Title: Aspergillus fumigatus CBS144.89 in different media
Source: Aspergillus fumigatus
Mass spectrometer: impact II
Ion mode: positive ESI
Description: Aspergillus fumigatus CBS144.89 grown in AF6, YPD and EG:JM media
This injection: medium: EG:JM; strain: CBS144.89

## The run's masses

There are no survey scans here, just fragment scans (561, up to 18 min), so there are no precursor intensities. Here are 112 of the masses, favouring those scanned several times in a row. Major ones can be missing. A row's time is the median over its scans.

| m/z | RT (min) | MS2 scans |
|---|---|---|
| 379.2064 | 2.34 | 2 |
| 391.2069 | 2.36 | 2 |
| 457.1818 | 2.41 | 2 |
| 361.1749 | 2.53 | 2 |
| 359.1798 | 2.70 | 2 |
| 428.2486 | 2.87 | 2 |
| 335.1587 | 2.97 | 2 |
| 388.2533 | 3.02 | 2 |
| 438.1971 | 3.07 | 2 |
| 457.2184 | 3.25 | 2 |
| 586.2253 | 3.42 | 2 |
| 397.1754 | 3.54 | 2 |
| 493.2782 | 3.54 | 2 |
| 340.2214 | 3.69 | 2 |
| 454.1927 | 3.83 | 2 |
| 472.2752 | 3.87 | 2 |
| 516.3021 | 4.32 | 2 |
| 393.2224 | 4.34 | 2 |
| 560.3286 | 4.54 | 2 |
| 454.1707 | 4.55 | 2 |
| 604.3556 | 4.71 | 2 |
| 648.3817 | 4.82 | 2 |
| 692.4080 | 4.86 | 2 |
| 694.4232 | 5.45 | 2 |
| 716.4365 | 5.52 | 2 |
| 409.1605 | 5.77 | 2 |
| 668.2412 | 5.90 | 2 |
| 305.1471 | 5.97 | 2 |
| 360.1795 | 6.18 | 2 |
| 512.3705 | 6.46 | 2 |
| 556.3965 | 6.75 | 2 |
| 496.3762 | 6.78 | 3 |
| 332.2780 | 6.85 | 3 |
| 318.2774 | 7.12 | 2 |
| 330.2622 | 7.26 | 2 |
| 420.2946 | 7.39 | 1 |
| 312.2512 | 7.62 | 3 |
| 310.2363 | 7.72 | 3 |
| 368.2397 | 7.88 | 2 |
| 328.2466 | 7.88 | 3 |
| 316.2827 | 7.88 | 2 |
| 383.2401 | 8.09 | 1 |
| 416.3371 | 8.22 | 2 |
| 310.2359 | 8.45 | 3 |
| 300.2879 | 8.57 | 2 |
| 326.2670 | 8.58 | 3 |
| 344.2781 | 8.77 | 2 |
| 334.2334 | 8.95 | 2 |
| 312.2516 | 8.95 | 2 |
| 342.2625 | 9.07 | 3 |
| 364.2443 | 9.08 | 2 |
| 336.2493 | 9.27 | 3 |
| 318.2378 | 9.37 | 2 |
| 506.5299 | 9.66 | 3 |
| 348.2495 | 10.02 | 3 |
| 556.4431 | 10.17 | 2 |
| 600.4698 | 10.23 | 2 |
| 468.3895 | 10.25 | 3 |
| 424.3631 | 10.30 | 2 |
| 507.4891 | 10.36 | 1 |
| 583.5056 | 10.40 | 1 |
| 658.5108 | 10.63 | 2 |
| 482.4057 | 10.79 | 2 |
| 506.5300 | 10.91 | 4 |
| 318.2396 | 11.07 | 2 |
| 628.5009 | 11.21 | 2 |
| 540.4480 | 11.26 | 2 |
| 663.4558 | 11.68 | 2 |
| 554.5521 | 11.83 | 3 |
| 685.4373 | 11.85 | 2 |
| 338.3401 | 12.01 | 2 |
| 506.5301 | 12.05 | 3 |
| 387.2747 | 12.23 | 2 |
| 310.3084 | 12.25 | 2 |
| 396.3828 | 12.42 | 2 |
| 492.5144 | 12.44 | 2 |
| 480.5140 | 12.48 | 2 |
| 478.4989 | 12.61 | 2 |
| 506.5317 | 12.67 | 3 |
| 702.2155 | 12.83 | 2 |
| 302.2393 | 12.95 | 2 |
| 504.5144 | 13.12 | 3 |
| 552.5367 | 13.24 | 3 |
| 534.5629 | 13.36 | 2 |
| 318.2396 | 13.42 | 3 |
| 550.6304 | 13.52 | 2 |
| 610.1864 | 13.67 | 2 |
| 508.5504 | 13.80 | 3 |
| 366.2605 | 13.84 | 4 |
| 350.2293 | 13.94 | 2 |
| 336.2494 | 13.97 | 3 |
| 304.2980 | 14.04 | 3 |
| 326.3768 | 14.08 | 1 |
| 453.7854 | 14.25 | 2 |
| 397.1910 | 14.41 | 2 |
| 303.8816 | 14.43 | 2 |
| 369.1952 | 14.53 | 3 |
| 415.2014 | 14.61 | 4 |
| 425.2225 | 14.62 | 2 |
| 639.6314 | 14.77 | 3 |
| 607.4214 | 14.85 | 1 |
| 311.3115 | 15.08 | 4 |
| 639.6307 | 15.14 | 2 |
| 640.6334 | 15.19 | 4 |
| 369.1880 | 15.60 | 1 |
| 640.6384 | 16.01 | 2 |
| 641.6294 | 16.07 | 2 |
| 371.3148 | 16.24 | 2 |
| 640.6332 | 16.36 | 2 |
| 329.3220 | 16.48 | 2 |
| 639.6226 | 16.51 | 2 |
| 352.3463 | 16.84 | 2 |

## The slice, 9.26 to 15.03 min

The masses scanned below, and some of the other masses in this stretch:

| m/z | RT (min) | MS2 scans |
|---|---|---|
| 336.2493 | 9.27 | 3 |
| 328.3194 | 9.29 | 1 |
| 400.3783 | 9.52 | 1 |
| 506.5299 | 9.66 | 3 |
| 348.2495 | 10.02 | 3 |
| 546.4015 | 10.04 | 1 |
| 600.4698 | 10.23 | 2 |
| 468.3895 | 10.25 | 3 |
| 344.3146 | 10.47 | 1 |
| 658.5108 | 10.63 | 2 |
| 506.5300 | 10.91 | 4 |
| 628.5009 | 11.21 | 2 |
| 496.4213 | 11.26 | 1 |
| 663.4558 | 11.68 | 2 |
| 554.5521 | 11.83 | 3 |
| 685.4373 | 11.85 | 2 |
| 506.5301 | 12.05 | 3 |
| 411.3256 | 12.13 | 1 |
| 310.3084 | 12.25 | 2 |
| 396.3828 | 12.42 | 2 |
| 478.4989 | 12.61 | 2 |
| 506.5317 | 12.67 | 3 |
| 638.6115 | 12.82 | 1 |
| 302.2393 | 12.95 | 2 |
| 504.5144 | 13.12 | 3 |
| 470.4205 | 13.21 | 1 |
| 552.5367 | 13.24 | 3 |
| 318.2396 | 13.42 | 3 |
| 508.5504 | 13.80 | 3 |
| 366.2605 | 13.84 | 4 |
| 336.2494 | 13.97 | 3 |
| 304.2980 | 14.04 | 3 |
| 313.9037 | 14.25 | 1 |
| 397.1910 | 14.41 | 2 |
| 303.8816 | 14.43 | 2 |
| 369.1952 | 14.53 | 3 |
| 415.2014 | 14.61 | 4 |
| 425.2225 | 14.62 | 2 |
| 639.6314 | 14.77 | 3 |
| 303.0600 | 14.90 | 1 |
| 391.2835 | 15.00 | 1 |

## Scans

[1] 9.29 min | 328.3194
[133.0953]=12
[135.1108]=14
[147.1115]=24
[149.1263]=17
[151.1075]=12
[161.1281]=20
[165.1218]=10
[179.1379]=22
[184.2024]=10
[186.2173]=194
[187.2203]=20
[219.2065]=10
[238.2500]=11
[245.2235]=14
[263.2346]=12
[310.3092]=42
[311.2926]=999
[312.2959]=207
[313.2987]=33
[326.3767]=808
Tentative composition C20H42NO2+. Much of the strong signal is not assigned to this ion.

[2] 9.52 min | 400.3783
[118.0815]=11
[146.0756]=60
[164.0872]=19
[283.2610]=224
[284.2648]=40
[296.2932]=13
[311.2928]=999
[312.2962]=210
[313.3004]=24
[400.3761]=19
Tentative composition C24H50NO3+.

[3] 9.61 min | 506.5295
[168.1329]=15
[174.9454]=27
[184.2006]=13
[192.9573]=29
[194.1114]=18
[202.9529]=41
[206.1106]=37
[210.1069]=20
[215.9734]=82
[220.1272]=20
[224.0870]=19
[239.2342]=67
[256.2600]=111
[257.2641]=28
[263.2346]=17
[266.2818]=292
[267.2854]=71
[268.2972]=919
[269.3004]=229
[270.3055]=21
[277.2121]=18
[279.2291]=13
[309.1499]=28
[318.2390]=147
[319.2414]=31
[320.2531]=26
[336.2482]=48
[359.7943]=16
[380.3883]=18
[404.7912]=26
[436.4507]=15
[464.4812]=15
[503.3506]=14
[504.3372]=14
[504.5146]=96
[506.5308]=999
Tentative composition C34H68NO+.

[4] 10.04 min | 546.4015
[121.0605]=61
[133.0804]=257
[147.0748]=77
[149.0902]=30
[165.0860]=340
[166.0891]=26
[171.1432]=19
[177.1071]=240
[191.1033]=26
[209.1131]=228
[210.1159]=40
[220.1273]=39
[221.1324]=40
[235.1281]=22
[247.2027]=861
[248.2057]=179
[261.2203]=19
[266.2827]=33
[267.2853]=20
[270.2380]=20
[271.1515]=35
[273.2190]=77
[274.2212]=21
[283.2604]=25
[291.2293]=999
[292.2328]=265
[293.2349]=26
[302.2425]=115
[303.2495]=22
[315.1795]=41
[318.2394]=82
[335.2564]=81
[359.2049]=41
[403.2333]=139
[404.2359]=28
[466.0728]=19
Tentative composition C29H56NO8+. This scan alone may not settle the call. Much of the strong signal is not assigned to this ion.

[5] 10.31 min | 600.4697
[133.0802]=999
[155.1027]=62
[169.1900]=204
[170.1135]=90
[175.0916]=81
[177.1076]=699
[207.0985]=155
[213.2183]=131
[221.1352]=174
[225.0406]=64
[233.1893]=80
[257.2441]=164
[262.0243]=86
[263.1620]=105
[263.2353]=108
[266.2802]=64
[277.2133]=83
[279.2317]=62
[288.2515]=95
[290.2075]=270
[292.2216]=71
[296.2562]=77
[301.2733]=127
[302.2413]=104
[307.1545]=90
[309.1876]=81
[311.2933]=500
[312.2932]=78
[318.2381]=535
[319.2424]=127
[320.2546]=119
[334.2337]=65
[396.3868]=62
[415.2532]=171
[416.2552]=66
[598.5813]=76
Tentative composition C30H66NO10+. Much of the strong signal is not assigned to this ion.

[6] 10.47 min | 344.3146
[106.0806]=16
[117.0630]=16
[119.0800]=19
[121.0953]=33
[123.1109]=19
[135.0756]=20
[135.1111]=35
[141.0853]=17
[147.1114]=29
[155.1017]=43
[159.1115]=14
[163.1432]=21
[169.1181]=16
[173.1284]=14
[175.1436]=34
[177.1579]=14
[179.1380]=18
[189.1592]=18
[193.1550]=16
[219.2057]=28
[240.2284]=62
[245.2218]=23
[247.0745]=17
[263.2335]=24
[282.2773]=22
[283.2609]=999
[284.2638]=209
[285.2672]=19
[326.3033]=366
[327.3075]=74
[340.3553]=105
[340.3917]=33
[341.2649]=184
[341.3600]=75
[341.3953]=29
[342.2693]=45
Ion formula C20H42NO3+; adduct and structure open. This scan alone may not settle the call.

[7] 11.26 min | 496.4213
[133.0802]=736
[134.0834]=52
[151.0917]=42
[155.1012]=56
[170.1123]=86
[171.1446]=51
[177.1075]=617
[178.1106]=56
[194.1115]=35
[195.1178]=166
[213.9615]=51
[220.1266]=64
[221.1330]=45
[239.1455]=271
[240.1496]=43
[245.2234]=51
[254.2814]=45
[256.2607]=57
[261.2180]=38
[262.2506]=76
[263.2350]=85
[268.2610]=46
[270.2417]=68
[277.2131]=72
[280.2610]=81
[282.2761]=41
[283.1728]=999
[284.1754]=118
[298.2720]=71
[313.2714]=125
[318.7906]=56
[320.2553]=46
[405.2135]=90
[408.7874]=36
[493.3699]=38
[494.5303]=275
Tentative composition C26H58NO7+. Much of the strong signal is not assigned to this ion.

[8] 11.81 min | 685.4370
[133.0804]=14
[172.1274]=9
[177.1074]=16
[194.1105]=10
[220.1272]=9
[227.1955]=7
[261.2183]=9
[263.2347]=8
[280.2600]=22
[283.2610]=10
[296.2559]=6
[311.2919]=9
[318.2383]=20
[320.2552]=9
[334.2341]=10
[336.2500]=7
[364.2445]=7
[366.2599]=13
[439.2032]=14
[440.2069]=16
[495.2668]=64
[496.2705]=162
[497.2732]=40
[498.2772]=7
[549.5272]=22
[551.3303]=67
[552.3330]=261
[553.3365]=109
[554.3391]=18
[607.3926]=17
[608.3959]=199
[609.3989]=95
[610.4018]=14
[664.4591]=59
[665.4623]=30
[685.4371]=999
Ion C42H63NaO4P+, likely [M+Na]+ of C42H63O4P; structure open.
Peaks: 439.2032 = C26H32O4P+ | 495.2668 = C30H40O4P+ | 496.2705 = C28H42NaO4P+• | 552.3330 = C32H50NaO4P+• | 607.3926 = C38H56O4P+ | 608.3959 = C36H58NaO4P+• | 685.4371 = C42H63NaO4P+ (precursor)

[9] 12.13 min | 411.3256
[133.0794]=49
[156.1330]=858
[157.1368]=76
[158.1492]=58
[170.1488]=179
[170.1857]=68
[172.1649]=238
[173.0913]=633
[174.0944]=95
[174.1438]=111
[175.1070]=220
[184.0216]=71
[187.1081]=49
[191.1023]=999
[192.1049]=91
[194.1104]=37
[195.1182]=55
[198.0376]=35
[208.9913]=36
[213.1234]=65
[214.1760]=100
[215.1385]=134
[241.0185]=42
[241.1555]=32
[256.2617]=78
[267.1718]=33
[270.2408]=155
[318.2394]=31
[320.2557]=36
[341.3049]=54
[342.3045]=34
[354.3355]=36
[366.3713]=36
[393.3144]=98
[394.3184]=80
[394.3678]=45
Tentative composition C28H43O2+. Much of the strong signal is not assigned to this ion.

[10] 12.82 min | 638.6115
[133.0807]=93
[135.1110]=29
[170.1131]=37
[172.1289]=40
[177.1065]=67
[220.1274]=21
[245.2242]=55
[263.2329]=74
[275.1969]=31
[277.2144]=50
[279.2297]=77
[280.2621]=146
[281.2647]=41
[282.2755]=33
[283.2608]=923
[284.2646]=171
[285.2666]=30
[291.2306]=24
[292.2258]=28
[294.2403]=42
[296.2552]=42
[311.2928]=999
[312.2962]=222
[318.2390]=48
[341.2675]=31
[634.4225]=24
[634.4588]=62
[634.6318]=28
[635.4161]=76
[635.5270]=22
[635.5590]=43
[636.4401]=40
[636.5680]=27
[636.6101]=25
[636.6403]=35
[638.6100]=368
Tentative composition C40H80NO4+.

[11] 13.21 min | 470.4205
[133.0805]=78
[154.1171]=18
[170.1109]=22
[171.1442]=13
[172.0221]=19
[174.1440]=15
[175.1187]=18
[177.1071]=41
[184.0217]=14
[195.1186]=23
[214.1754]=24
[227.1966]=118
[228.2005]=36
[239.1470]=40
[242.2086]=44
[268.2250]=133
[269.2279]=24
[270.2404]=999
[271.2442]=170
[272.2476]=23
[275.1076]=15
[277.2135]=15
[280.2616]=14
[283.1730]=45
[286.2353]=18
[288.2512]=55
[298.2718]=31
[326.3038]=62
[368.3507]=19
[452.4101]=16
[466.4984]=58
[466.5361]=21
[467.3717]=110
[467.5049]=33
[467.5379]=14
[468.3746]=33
Ion formula C28H56NO4+; adduct and structure open. This scan alone may not settle the call.

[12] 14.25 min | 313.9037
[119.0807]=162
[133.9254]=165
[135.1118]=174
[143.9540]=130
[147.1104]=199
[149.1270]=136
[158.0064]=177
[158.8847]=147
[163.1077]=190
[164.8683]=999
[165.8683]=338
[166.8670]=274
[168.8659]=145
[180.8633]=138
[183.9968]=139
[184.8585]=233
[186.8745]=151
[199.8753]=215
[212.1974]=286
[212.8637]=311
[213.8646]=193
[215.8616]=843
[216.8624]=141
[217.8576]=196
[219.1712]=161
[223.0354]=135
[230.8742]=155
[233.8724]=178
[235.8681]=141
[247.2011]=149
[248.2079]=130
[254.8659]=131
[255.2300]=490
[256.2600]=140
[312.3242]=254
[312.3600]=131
Likely inorganic or metal-containing ion.

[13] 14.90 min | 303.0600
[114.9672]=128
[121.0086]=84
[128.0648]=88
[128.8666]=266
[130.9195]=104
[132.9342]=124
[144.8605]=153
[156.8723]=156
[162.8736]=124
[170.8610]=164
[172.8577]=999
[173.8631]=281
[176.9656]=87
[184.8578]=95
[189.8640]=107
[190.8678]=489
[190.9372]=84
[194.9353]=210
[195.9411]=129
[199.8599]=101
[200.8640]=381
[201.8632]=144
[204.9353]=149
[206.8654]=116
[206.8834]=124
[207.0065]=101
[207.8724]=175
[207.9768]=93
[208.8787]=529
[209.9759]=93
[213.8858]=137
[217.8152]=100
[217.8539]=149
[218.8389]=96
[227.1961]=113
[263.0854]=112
Likely inorganic or metal-containing ion.

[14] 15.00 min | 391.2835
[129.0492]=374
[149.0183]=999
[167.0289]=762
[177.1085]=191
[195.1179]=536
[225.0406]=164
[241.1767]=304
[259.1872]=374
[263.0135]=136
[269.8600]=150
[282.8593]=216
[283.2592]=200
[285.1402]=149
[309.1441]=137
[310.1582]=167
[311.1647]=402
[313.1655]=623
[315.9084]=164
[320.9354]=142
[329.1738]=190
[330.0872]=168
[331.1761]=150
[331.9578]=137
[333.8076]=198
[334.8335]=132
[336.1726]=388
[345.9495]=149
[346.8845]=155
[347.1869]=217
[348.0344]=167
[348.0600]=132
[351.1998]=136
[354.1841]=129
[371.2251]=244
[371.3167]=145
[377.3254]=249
Tentative composition C24H39O4+. Much of the strong signal is not assigned to this ion.

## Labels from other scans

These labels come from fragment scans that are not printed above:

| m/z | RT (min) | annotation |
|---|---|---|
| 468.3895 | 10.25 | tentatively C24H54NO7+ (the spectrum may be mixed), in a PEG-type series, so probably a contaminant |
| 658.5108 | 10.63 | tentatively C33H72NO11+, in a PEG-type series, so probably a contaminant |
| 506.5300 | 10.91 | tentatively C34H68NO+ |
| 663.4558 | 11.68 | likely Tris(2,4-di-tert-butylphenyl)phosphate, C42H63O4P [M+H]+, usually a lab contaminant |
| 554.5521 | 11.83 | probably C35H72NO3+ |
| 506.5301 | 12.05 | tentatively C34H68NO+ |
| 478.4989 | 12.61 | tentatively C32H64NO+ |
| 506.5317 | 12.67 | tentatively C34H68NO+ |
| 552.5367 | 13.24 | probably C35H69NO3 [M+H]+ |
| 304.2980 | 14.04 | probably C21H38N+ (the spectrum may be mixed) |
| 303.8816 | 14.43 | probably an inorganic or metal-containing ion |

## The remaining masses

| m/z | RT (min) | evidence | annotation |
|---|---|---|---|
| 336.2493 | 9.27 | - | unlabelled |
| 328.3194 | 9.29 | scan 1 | tentatively C20H42NO2+ (the spectrum may be mixed) |
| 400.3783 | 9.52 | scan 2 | tentatively C24H50NO3+ |
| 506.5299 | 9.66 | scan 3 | tentatively C34H68NO+ |
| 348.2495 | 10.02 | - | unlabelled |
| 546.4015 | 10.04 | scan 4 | tentatively C29H56NO8+ (the spectrum may be mixed) |
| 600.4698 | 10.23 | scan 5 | tentatively C30H66NO10+ (the spectrum may be mixed), in a PEG-type series, so probably a contaminant |
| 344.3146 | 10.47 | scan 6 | probably C20H42NO3+ |
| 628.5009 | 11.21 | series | probably an ethoxylated polymer, one of a series 44.026 Da apart in neutral mass |
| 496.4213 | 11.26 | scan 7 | tentatively C26H58NO7+ (the spectrum may be mixed), in a PEG-type series, so probably a contaminant |
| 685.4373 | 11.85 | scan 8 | probably C42H63O4P [M+Na]+ |
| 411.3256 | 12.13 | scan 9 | tentatively C28H43O2+ (the spectrum may be mixed) |
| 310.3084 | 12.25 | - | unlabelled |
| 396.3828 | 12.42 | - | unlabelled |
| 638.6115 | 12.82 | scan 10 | tentatively C40H80NO4+ |
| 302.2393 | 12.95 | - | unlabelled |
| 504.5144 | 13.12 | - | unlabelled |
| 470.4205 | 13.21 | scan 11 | probably C28H56NO4+ |
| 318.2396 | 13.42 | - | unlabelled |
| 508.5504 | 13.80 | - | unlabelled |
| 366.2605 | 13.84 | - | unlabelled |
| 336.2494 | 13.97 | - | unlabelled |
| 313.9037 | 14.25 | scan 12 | probably an inorganic or metal-containing ion |
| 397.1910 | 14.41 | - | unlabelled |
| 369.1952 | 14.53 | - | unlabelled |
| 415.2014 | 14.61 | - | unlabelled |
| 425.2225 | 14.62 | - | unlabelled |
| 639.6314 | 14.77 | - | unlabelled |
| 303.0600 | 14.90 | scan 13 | probably an inorganic or metal-containing ion |
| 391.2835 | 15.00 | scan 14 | tentatively C24H39O4+ (the spectrum may be mixed) |